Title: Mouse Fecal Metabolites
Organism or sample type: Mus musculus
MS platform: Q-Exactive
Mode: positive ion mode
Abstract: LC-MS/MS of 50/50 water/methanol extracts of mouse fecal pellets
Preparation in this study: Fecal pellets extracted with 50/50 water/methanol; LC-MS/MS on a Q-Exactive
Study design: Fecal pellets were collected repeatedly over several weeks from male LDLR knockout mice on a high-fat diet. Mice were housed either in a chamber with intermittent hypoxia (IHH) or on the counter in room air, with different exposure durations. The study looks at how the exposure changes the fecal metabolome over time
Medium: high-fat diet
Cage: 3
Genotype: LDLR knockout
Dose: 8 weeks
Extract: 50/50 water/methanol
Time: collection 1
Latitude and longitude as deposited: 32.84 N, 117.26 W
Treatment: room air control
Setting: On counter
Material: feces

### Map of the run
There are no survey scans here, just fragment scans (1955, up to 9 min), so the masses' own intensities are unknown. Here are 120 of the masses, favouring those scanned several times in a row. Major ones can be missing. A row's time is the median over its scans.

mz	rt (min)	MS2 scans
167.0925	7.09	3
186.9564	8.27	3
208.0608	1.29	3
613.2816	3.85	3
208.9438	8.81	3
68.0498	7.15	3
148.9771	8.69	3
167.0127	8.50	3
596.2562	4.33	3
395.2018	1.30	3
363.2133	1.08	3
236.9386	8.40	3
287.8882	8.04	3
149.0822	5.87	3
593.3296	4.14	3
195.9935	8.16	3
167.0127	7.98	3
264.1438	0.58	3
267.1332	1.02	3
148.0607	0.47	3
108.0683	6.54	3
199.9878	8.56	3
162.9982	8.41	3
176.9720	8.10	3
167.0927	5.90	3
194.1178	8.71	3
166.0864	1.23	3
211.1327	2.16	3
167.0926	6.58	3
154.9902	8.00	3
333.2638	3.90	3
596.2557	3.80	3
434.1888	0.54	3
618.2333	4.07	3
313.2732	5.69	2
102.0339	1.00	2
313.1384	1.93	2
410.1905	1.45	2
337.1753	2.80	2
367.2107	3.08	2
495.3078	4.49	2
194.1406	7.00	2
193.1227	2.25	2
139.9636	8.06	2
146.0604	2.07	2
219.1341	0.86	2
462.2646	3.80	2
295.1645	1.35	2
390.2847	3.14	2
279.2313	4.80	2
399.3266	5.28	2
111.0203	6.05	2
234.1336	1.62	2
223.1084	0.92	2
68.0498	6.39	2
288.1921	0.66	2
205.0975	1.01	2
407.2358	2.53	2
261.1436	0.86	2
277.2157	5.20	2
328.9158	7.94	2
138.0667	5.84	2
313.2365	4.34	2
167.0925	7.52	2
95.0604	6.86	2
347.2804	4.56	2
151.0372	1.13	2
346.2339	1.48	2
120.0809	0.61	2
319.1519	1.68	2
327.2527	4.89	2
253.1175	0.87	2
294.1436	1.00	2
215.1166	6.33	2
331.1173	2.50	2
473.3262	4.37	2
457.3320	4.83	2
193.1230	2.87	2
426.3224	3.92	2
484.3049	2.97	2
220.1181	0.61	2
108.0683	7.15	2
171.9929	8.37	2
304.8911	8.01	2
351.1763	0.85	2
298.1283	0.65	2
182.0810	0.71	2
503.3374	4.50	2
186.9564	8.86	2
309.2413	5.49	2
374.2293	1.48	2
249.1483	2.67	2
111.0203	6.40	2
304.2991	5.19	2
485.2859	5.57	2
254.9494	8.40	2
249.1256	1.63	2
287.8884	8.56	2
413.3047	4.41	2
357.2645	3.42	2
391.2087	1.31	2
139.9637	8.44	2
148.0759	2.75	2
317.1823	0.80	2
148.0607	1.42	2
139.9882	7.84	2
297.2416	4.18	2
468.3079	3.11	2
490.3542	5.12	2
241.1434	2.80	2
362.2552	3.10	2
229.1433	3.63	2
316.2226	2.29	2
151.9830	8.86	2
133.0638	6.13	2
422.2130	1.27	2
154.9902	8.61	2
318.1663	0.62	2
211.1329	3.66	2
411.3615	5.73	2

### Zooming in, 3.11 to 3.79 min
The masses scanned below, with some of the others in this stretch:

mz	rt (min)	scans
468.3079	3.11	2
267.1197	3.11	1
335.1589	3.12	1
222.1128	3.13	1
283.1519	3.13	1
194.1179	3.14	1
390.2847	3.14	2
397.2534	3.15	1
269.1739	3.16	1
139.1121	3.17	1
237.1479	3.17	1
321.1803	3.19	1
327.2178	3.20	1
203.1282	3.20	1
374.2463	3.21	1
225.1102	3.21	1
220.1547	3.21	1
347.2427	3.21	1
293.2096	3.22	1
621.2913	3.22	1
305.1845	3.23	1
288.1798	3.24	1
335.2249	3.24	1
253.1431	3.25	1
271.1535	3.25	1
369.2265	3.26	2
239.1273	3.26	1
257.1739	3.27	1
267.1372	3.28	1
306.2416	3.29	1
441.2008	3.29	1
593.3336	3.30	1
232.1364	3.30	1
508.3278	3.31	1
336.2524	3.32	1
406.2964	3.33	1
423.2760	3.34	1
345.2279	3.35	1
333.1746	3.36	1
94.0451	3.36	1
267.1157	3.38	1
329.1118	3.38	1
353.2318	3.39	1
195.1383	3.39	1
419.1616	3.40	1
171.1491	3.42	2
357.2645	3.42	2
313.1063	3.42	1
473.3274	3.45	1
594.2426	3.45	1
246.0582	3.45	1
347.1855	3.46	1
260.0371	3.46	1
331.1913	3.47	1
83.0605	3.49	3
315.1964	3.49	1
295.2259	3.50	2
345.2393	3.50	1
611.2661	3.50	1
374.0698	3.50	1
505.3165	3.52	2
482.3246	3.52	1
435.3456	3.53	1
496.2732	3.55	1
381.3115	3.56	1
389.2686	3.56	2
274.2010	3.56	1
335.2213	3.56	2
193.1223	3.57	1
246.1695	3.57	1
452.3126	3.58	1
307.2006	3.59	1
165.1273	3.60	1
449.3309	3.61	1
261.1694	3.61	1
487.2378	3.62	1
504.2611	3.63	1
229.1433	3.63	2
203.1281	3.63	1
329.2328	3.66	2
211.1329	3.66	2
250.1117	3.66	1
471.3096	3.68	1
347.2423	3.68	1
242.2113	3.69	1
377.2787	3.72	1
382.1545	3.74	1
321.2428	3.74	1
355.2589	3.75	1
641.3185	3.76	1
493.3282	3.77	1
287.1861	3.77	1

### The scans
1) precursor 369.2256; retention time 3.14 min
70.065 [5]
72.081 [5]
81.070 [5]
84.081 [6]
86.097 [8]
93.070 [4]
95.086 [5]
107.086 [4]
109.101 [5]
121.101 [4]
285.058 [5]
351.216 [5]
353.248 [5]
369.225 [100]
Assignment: Neutral losses: H2O to 351.216. Fragments with one fitting formula: 109.101 C8H13+, 107.086 C8H11+, 95.086 C7H11+, 93.070 C7H9+, 86.097 C5H12N+, 84.081 C5H10N+, 81.070 C6H9+, 72.081 C4H10N+, 70.065 C4H8N+. Possible markers: 86.097 (leucine or isoleucine immonium), 84.081 (lysine or pipecolate immonium), 70.065 (proline immonium).

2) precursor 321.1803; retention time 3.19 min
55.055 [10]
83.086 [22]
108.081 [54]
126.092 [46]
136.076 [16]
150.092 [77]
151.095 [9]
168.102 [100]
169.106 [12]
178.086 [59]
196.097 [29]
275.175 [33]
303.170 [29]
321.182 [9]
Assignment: C17H25N2O4+; most likely C17H24N2O4 as [M+H]+. No structure assigned.
Peaks:
- m/z 55.055 C4H7+
- m/z 83.086 C6H11+
- m/z 108.081 C7H10N+
- m/z 126.092 C7H12NO+
- m/z 136.076 C8H10NO+
- m/z 150.092 C9H12NO+
- m/z 168.102 C9H14NO2+
- m/z 178.086 C10H12NO2+
- m/z 196.097 C10H14NO3+
- m/z 275.175 C16H23N2O2+
- m/z 303.170 C17H23N2O3+
- m/z 321.182 precursor

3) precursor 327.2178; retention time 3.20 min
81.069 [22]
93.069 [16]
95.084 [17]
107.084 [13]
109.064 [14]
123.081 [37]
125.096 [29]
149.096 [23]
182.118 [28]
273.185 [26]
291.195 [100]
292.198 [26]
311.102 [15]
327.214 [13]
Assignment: Neutral losses: 3 H2O to 273.185.

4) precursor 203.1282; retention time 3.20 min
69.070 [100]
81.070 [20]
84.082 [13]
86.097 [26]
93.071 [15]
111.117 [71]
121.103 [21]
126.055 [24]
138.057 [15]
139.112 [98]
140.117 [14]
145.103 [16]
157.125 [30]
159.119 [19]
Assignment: Candidate ion formulas, none certain: C11H15N4+, score 0.15. Neutral losses: CH2O2 + H2O to 139.112. Fragments with one fitting formula: 111.117 C8H15+, 86.097 C5H12N+, 84.082 C5H10N+, 81.070 C6H9+, 69.070 C5H9+. Possible markers: 86.097 (leucine or isoleucine immonium).

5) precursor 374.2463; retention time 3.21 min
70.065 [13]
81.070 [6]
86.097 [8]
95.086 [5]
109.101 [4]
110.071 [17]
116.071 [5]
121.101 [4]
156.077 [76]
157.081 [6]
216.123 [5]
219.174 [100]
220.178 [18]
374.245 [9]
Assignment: C21H32N3O3+; most likely C21H31N3O3 as [M+H]+. No structure assigned. Class: Carboxylic acids and derivatives.
Peaks:
- m/z 70.065 C4H8N+
- m/z 81.070 C6H9+
- m/z 86.097 C5H12N+
- m/z 95.086 C7H11+
- m/z 110.071 C5H8N3+
- m/z 116.071 C5H10NO2+
- m/z 156.077 C6H10N3O2+
- m/z 219.174 C15H23O+
- m/z 374.245 precursor
Ranked candidates for C21H31N3O3 [M+H]+:
- 20% CC(C)(C)c1cc(CNC(Cc2cnc[nH]2)C(=O)O)cc(C(C)(C)C)c1O (in silico)
- 80% none of these

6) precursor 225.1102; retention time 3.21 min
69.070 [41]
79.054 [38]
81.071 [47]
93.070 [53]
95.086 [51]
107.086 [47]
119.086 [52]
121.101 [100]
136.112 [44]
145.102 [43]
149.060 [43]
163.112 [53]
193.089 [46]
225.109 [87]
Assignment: Fragments with one fitting formula: 119.086 C9H11+, 95.086 C7H11+, 93.070 C7H9+, 81.071 C6H9+, 69.070 C5H9+.

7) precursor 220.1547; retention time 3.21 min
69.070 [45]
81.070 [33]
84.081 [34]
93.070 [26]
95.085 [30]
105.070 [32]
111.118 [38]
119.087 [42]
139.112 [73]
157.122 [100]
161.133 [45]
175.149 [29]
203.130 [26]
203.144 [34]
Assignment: Best ion formula, uncertain: C10H22NO4+.
Peaks:
- m/z 69.070 C5H9+
- m/z 81.070 C6H9+
- m/z 84.081 C5H10N+
- m/z 93.070 C7H9+
- m/z 95.085 C7H11+
- m/z 105.070 C8H9+
- m/z 111.118 C8H15+
- m/z 119.087 C9H11+
- m/z 139.112 C9H15O+
- m/z 157.122 C9H17O2+
- m/z 203.130 C10H19O4+

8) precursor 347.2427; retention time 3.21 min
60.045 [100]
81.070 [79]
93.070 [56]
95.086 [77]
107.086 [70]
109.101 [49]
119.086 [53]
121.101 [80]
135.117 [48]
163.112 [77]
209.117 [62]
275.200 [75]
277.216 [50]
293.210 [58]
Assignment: Candidate ion formulas, none certain: C19H31N4O2+, score 0.12. Neutral losses: 3 H2O to 293.210. Fragments with one fitting formula: 135.117 C10H15+, 119.086 C9H11+, 109.101 C8H13+, 107.086 C8H11+, 95.086 C7H11+, 93.070 C7H9+, 81.070 C6H9+, 60.045 C2H6NO+.

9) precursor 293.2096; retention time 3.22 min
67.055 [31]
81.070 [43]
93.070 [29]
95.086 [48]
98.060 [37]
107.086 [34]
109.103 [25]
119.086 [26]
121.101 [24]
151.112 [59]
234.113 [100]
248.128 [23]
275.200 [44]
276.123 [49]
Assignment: Neutral losses: H2O to 275.200. Fragments with one fitting formula: 119.086 C9H11+, 109.103 C8H13+, 107.086 C8H11+, 95.086 C7H11+, 93.070 C7H9+, 81.070 C6H9+, 67.055 C5H7+.

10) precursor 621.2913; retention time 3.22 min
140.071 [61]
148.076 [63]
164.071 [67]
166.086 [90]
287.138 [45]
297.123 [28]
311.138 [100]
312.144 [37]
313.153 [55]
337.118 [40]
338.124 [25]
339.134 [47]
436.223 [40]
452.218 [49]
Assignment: C33H41N4O8+; most likely C33H40N4O8 as [M+H]+. No structure assigned. Class: Tetrapyrroles and derivatives.
Peaks:
- m/z 140.071 C7H10NO2+
- m/z 148.076 C9H10NO+
- m/z 164.071 C9H10NO2+
- m/z 166.086 C9H12NO2+
- m/z 287.138 C16H19N2O3+
- m/z 297.123 C17H17N2O3+
- m/z 337.118 C19H17N2O4+
- m/z 338.124 C16H20NO7+
- m/z 339.134 C19H19N2O4+
- m/z 436.223 C25H30N3O4+

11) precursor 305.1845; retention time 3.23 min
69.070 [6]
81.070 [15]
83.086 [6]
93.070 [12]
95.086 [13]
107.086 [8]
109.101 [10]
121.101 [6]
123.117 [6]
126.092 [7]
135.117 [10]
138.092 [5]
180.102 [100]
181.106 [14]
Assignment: Candidate ion formulas, none certain: C17H25N2O3+, score 0.10. Fragments with one fitting formula: 135.117 C10H15+, 123.117 C9H15+, 109.101 C8H13+, 107.086 C8H11+, 95.086 C7H11+, 93.070 C7H9+, 83.086 C6H11+, 81.070 C6H9+, 69.070 C5H9+.

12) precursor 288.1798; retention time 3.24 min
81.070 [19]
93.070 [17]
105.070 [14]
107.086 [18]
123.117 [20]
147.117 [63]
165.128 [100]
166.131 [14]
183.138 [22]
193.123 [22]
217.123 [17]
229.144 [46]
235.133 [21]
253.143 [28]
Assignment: C14H26NO5+; most likely C14H22O5 as [M+NH4]+. No structure assigned.
Peaks:
- m/z 81.070 C6H9+
- m/z 93.070 C7H9+
- m/z 105.070 C8H9+
- m/z 107.086 C8H11+
- m/z 123.117 C9H15+
- m/z 147.117 C11H15+
- m/z 165.128 C11H17O+
- m/z 183.138 C11H19O2+
- m/z 193.123 C12H17O2+
- m/z 217.123 C14H17O2+
- m/z 229.144 C12H21O4+
- m/z 235.133 C14H19O3+
- m/z 253.143 C14H21O4+

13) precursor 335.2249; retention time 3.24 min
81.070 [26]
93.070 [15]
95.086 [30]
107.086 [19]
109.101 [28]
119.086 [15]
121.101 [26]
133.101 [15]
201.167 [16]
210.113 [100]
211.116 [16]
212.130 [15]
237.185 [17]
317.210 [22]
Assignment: Fragments with one fitting formula: 133.101 C10H13+, 119.086 C9H11+, 109.101 C8H13+, 107.086 C8H11+, 95.086 C7H11+, 93.070 C7H9+, 81.070 C6H9+.

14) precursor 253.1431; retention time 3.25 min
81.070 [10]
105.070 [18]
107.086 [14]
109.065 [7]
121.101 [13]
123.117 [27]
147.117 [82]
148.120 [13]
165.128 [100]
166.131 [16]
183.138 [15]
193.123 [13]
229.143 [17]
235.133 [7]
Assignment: Appears at about the same time as scan 12, and together they fit one molecule, C14H22O5, as [M+NH4]+ there and [M+H-H2O]+ here. That would make the ion C14H21O4+.
Peaks:
- m/z 81.070 C6H9+
- m/z 105.070 C8H9+
- m/z 107.086 C8H11+
- m/z 109.065 C7H9O+
- m/z 123.117 C9H15+
- m/z 147.117 C11H15+
- m/z 165.128 C11H17O+
- m/z 183.138 C11H19O2+
- m/z 193.123 C12H17O2+
- m/z 235.133 C14H19O3+

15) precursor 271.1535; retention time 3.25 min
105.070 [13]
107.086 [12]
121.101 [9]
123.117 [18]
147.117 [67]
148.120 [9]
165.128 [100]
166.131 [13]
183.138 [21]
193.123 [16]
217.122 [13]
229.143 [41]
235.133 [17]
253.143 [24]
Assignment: Appears at about the same time as scan 12, and the two masses fit one molecule, C14H22O5, as [M+NH4]+ there and [M+H]+ here. That would make the ion C14H23O5+.
Peaks:
- m/z 105.070 C8H9+
- m/z 107.086 C8H11+
- m/z 123.117 C9H15+
- m/z 147.117 C11H15+
- m/z 165.128 C11H17O+
- m/z 183.138 C11H19O2+
- m/z 193.123 C12H17O2+
- m/z 217.122 C14H17O2+
- m/z 229.143 C12H21O4+
- m/z 235.133 C14H19O3+
- m/z 253.143 C14H21O4+

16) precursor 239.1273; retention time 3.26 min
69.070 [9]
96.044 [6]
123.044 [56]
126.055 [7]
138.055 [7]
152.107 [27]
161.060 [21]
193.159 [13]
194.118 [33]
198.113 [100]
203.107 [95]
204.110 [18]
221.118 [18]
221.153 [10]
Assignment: Best ion formula, uncertain: C13H19O4+. May be an in-source fragment. Much of the strong signal is not assigned to this ion.

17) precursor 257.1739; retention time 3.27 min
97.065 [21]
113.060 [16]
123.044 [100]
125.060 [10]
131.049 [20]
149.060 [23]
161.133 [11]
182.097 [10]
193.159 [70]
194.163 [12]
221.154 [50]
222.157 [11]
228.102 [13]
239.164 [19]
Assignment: C14H25O4+; most likely C14H24O4 as [M+H]+. No structure assigned.
Peaks:
- m/z 97.065 C6H9O+
- m/z 113.060 C6H9O2+
- m/z 123.044 C7H7O2+
- m/z 125.060 C7H9O2+
- m/z 131.049 C9H7O+
- m/z 161.133 C12H17+
- m/z 193.159 C13H21O+
- m/z 221.154 C14H21O2+
- m/z 239.164 C14H23O3+

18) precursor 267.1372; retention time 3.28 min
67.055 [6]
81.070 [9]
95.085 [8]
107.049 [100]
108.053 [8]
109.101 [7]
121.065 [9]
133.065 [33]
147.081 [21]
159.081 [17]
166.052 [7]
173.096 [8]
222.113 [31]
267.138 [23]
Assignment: C18H19O2+; most likely C18H18O2 as [M+H]+. No structure assigned.
Peaks:
- m/z 67.055 C5H7+
- m/z 81.070 C6H9+
- m/z 95.085 C7H11+
- m/z 107.049 C7H7O+
- m/z 109.101 C8H13+
- m/z 121.065 C8H9O+
- m/z 133.065 C9H9O+
- m/z 147.081 C10H11O+
- m/z 159.081 C11H11O+
- m/z 173.096 C12H13O+
- m/z 267.138 precursor
Ranked candidates for C18H18O2 [M+H]+:
- 7% 4b,5,6,10b,11,12-hexahydrochrysene-2,8-diol, Oc1ccc2c(c1)CCC1c3ccc(O)cc3CCC21
- 5% Oc1ccc2c(c1)CCC1(C2)Cc2ccc(O)cc2C1
- 4% Oc1ccc2c(c1)CC1(CC2)Cc2ccc(O)cc2C1
- 84% none of these

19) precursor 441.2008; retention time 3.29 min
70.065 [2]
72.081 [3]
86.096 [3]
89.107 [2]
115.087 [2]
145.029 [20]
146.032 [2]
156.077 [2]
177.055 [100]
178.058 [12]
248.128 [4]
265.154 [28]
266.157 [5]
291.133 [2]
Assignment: Putatively Diferuloyl putrescine (C24H28N2O6, [M+H]+): COc1cc(C=CC(=O)NCCCCNC(=O)C=Cc2ccc(O)c(OC)c2)ccc1O. Compound class: Benzenoids > Phenols.
Peaks:
- m/z 115.087 C5H11N2O+
- m/z 145.029 C9H5O2+
- m/z 177.055 C10H9O3+ feruloyl acylium
- m/z 248.128 C14H18NO3+ (piece *CCCCNC(=O)C=Cc1ccc(O)c(OC)c1)
- m/z 265.154 C14H21N2O3+ (piece *NCCCCNC(=O)C=Cc1ccc(O)c(OC)c1)

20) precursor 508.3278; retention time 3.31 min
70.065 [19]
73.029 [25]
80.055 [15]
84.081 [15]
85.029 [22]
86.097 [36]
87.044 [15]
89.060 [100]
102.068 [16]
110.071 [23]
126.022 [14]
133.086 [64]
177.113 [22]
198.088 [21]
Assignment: Fragments with one fitting formula: 89.060 C4H9O2+, 87.044 C4H7O2+, 86.097 C5H12N+, 85.029 C4H5O2+, 84.081 C5H10N+, 73.029 C3H5O2+, 70.065 C4H8N+. Possible markers: 89.060 (polyethylene glycol unit), 86.097 (leucine or isoleucine immonium), 84.081 (lysine or pipecolate immonium).

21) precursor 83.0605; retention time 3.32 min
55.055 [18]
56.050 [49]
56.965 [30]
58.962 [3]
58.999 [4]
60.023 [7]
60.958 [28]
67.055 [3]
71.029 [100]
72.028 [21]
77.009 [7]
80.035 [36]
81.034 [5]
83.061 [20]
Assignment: Composition C4H7N2+; not identified further. This scan alone may not settle the call. Much of the strong signal is not assigned to this ion.

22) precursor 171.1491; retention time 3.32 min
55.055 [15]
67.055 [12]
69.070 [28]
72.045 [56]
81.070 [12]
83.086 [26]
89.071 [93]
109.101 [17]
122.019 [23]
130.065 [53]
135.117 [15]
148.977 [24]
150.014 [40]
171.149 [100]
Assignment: Tentatively 3-Cyclohexyl-1,1-dimethylurea, CN(C)C(=O)NC1CCCCC1 (C9H18N2O, [M+H]+).
Peaks:
- m/z 55.055 C4H7+
- m/z 67.055 C5H7+
- m/z 69.070 C5H9+
- m/z 72.045 C3H6NO+
- m/z 81.070 C6H9+
- m/z 83.086 C6H11+
- m/z 89.071 C3H9N2O+
- m/z 109.101 C8H13+
- m/z 171.149 precursor
Ranked candidates for C9H18N2O [M+H]+:
- 59% 3-Cyclohexyl-1,1-dimethylurea, CN(C)C(=O)NC1CCCCC1
- 41% none of these

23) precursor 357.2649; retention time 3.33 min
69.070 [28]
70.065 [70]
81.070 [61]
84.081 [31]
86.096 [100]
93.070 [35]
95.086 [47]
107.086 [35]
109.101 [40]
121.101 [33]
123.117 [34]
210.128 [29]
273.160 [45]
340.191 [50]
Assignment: Fragments with one fitting formula: 123.117 C9H15+, 109.101 C8H13+, 107.086 C8H11+, 95.086 C7H11+, 93.070 C7H9+, 86.096 C5H12N+, 84.081 C5H10N+, 81.070 C6H9+, 70.065 C4H8N+, 69.070 C5H9+. Possible markers: 86.096 (leucine or isoleucine immonium), 84.081 (lysine or pipecolate immonium), 70.065 (proline immonium).

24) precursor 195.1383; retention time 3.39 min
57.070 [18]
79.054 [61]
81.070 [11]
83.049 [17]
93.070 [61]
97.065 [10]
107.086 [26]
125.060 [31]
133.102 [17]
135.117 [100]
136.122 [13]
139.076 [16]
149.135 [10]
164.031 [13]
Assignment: Composition C12H19O2+; not identified further.
Peaks:
- m/z 57.070 C4H9+
- m/z 79.054 C6H7+
- m/z 81.070 C6H9+
- m/z 83.049 C5H7O+
- m/z 93.070 C7H9+
- m/z 97.065 C6H9O+
- m/z 107.086 C8H11+
- m/z 125.060 C7H9O2+
- m/z 133.102 C10H13+
- m/z 135.117 C10H15+
- m/z 139.076 C8H11O2+

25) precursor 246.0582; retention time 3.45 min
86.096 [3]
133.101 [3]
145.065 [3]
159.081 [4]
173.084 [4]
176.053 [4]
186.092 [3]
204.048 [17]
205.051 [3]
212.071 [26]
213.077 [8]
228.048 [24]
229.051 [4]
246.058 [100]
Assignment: C13H12NO2S+; most likely C13H11NO2S as [M+H]+. No structure assigned.
Peaks:
- m/z 145.065 C10H9O+
- m/z 159.081 C11H11O+
- m/z 176.053 C10H10NS+
- m/z 186.092 C12H12NO+
- m/z 204.048 C11H10NOS+
- m/z 212.071 C13H10NO2+
- m/z 228.048 C13H10NOS+
- m/z 246.058 precursor

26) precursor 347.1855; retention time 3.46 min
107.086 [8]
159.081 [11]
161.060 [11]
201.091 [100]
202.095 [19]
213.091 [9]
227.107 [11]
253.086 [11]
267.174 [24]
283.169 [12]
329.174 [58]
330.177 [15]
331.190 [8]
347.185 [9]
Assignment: Composition C20H27O5+; not identified further.
Peaks:
- m/z 107.086 C8H11+
- m/z 159.081 C11H11O+
- m/z 161.060 C10H9O2+
- m/z 201.091 C13H13O2+
- m/z 213.091 C14H13O2+
- m/z 227.107 C15H15O2+
- m/z 267.174 C19H23O+
- m/z 283.169 C19H23O2+
- m/z 329.174 C20H25O4+
- m/z 347.185 precursor

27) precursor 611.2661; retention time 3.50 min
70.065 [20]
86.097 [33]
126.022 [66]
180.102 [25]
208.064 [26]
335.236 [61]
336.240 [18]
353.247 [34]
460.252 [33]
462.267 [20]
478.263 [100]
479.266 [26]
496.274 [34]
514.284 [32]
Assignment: Composition C26H47N2O10S2+; not identified further. This ion alone may not settle the call.
Peaks:
- m/z 70.065 C4H8N+
- m/z 86.097 C5H12N+
- m/z 126.022 C2H8NO3S+
- m/z 180.102 C10H14NO2+
- m/z 208.064 C7H14NO4S+
- m/z 496.274 C23H46NO6S2+
- m/z 514.284 C26H44NO7S+

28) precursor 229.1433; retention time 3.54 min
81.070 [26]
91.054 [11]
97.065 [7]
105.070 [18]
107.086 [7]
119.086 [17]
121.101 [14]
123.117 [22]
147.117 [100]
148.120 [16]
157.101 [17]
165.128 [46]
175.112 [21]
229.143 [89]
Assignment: Composition C12H21O4+; not identified further.
Peaks:
- m/z 81.070 C6H9+
- m/z 91.054 C7H7+
- m/z 97.065 C6H9O+
- m/z 105.070 C8H9+
- m/z 107.086 C8H11+
- m/z 119.086 C9H11+
- m/z 123.117 C9H15+
- m/z 147.117 C11H15+
- m/z 157.101 C12H13+
- m/z 165.128 C11H17O+
- m/z 175.112 C12H15O+
- m/z 229.143 precursor

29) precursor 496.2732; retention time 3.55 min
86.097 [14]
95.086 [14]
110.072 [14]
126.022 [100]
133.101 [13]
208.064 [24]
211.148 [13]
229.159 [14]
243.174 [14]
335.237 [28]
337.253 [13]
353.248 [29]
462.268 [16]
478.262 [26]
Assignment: Composition C26H42NO6S+; not identified further. Class: Steroids and steroid derivatives.
Peaks:
- m/z 86.097 C5H12N+
- m/z 95.086 C7H11+
- m/z 126.022 C2H8NO3S+
- m/z 133.101 C10H13+
- m/z 208.064 C7H14NO4S+
- m/z 211.148 C16H19+
- m/z 229.159 C16H21O+
- m/z 243.174 C17H23O+
- m/z 335.237 C24H31O+
- m/z 337.253 C24H33O+
- m/z 353.248 C24H33O2+
- m/z 478.262 C26H40NO5S+

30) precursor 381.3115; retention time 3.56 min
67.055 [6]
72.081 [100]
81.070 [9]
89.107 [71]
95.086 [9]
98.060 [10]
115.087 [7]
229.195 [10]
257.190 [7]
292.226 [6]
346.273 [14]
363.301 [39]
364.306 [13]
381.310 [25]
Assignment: C22H41N2O3+; most likely C22H40N2O3 as [M+H]+. No structure assigned.
Peaks:
- m/z 67.055 C5H7+
- m/z 72.081 C4H10N+
- m/z 81.070 C6H9+
- m/z 89.107 C4H13N2+
- m/z 95.086 C7H11+
- m/z 98.060 C5H8NO+
- m/z 115.087 C5H11N2O+
- m/z 292.226 C18H30NO2+
- m/z 346.273 C22H36NO2+
- m/z 363.301 C22H39N2O2+
- m/z 381.310 precursor
Ranked candidates for C22H40N2O3 [M+H]+:
- 11% CCCCCC(O)C=CC1CCC(=O)C1CCCCC(=O)NCCCCN (in silico)
- 89% none of these

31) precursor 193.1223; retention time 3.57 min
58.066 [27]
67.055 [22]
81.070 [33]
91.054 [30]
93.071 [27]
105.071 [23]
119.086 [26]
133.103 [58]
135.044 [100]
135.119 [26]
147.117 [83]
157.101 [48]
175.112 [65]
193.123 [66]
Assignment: Composition C12H17O2+; not identified further.
Peaks:
- m/z 67.055 C5H7+
- m/z 81.070 C6H9+
- m/z 91.054 C7H7+
- m/z 93.071 C7H9+
- m/z 105.071 C8H9+
- m/z 119.086 C9H11+
- m/z 135.044 C8H7O2+
- m/z 147.117 C11H15+
- m/z 157.101 C12H13+
- m/z 175.112 C12H15O+
- m/z 193.123 precursor

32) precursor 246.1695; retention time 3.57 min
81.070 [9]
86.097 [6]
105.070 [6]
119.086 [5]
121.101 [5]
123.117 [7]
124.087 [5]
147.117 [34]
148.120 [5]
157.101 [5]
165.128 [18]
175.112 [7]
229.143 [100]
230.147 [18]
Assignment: Probably FA 12:2;O2, C12H20O4, as [M+NH4]+.
Peaks:
- m/z 81.070 C6H9+
- m/z 105.070 C8H9+
- m/z 119.086 C9H11+
- m/z 123.117 C9H15+
- m/z 147.117 C11H15+
- m/z 157.101 C12H13+
- m/z 165.128 C11H17O+
- m/z 175.112 C12H15O+
- m/z 229.143 C12H21O4+

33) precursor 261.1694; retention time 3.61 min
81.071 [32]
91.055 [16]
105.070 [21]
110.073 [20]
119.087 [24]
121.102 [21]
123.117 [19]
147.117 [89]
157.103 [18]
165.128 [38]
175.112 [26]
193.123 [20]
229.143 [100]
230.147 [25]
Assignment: Neutral losses: CH4O to 229.143. Fragments with one fitting formula: 147.117 C11H15+, 123.117 C9H15+, 105.070 C8H9+, 91.055 C7H7+, 81.071 C6H9+. Possible markers: 91.055 (benzyl or tropylium).

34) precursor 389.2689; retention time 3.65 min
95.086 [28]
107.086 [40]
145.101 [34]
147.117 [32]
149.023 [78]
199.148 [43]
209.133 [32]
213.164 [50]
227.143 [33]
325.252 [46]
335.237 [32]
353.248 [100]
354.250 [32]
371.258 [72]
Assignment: Composition C24H37O4+; not identified further. Class: Steroids and steroid derivatives. May be an in-source fragment.
Peaks:
- m/z 95.086 C7H11+
- m/z 107.086 C8H11+
- m/z 145.101 C11H13+
- m/z 147.117 C11H15+
- m/z 149.023 C8H5O3+
- m/z 199.148 C15H19+
- m/z 209.133 C16H17+
- m/z 213.164 C16H21+
- m/z 227.143 C16H19O+
- m/z 325.252 C23H33O+
- m/z 335.237 C24H31O+
- m/z 353.248 C24H33O2+
- m/z 371.258 C24H35O3+

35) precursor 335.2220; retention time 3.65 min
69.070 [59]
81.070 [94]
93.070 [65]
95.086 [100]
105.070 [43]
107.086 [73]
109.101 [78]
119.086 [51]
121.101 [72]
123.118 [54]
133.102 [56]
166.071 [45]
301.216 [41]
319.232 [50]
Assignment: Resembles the [M+H-H2O]+ spectrum of FA 18:3;O2 (m/z 293.2111); the precursor differs by +C2H2O. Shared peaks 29, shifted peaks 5. That gives C20H31O4+. The scaffold is a hypothesis.
Peaks:
- m/z 69.070 C5H9+
- m/z 81.070 C6H9+
- m/z 93.070 C7H9+
- m/z 95.086 C7H11+
- m/z 105.070 C8H9+
- m/z 107.086 C8H11+
- m/z 109.101 C8H13+
- m/z 119.086 C9H11+
- m/z 133.102 C10H13+

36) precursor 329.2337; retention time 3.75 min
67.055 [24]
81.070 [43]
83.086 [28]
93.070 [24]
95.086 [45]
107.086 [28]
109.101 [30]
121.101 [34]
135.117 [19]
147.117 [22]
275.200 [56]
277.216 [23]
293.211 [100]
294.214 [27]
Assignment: Composition C18H33O5+; not identified further. Class: Fatty Acyls.
Peaks:
- m/z 67.055 C5H7+
- m/z 81.070 C6H9+
- m/z 83.086 C6H11+
- m/z 93.070 C7H9+
- m/z 95.086 C7H11+
- m/z 107.086 C8H11+
- m/z 109.101 C8H13+
- m/z 135.117 C10H15+
- m/z 147.117 C11H15+
- m/z 275.200 C18H27O2+
- m/z 293.211 C18H29O3+

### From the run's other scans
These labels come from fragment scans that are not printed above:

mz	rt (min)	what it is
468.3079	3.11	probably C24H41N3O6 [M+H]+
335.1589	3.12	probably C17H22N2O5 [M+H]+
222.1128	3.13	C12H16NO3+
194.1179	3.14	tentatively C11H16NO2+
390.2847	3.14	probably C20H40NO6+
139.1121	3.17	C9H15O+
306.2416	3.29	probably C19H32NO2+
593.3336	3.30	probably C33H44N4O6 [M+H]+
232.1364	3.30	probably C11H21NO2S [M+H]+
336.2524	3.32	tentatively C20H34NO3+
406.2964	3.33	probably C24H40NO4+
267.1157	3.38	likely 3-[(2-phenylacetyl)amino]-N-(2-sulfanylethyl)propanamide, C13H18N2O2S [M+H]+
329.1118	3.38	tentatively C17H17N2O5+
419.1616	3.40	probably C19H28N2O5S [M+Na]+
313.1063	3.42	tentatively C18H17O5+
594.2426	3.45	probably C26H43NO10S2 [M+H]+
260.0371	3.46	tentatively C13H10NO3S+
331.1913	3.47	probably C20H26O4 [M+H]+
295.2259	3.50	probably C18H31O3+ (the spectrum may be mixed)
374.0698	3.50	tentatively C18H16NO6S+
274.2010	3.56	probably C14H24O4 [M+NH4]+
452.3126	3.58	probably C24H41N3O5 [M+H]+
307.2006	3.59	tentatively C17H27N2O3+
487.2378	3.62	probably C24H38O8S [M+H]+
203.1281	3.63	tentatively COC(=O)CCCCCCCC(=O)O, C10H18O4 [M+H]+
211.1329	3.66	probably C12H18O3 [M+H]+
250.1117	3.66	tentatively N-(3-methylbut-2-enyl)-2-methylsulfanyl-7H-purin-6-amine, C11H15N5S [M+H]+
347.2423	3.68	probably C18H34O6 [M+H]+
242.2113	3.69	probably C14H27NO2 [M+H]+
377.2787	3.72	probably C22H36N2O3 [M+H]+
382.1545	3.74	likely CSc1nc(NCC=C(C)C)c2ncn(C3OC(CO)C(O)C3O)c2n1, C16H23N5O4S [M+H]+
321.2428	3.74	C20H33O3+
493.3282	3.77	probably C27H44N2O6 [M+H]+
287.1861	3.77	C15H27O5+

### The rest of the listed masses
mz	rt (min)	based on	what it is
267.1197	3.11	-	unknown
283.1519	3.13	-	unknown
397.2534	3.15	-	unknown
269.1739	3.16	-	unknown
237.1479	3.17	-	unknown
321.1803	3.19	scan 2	probably C17H24N2O4 [M+H]+
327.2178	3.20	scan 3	unknown
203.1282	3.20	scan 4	unknown
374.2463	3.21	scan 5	probably C21H31N3O3 [M+H]+
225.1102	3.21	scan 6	unknown
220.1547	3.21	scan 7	tentatively C10H22NO4+
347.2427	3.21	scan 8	unknown
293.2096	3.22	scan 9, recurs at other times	unknown (perhaps background, or a peak's tail)
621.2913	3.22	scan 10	probably C33H40N4O8 [M+H]+
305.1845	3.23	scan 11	unknown
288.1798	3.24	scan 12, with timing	probably [M+NH4]+ of the molecule that gives 271.1535 (C14H22O5)
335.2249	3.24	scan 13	unknown
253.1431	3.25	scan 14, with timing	probably [M+H-H2O]+ of the molecule that gives 271.1535 (C14H22O5)
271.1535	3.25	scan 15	probably C14H22O5 [M+H]+
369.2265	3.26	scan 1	unknown
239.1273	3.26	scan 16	tentatively C13H19O4+ (the spectrum may be mixed)
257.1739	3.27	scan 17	probably C14H24O4 [M+H]+
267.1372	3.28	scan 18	probably C18H18O2 [M+H]+
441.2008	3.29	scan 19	putatively Diferuloyl putrescine, C24H28N2O6 [M+H]+
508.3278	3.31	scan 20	unknown
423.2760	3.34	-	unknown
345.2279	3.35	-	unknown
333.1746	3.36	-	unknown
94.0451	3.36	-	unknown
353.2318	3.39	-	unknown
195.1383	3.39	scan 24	C12H19O2+
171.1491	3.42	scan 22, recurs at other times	tentatively 3-Cyclohexyl-1,1-dimethylurea, C9H18N2O [M+H]+ (perhaps background, or a peak's tail)
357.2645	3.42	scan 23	unknown
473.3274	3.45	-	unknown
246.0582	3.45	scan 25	probably C13H11NO2S [M+H]+
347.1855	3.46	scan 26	C20H27O5+
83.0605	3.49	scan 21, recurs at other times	probably C4H7N2+ (the spectrum may be mixed) (perhaps background, or a peak's tail)
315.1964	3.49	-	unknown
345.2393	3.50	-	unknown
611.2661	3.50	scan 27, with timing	probably [M+NH4]+ of the molecule that gives 594.2426 (C26H43NO10S2)
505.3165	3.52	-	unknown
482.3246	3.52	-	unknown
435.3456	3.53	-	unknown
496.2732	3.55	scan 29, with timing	C26H42NO6S+, though it may just be [M+2Na-H]+ of the molecule that gives 452.3126 (C24H41N3O5)
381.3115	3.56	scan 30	probably C22H40N2O3 [M+H]+
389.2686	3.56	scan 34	C24H37O4+
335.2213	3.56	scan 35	C20H31O4+
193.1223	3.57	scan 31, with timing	probably [M+H-2H2O]+ of the molecule that gives 246.1695 (likely FA 12:2;O2)
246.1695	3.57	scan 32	likely FA 12:2;O2, C12H20O4 [M+NH4]+
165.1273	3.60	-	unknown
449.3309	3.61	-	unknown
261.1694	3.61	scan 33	unknown
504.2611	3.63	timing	probably [M+NH4]+ of the molecule that gives 487.2378 (C24H38O8S)
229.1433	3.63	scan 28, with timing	probably [M+H]+ of the molecule that gives 246.1695 (likely FA 12:2;O2)
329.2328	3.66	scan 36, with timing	probably [M+H-H2O]+ of the molecule that gives 347.2423 (C18H34O6)
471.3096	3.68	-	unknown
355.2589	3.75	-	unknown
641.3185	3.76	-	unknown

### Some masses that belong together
- At 3.25 min, 3 masses probably come from one molecule, C14H22O5: 271.1535 [M+H]+, 288.1798 [M+NH4]+ and 253.1431 [M+H-H2O]+.
- At 3.45 min, 2 masses probably come from one molecule, C26H43NO10S2: 594.2426 [M+H]+ and 611.2661 [M+NH4]+.
- At 3.57 min, 3 masses probably come from one molecule, likely FA 12:2;O2 (C12H20O4): 246.1695 [M+NH4]+, 229.1433 [M+H]+ and 193.1223 [M+H-2H2O]+.
- At 3.62 min, 2 masses probably come from one molecule, C24H38O8S: 487.2378 [M+H]+ and 504.2611 [M+NH4]+.
- At 3.68 min, 2 masses probably come from one molecule, C18H34O6: 347.2423 [M+H]+ and 329.2328 [M+H-H2O]+.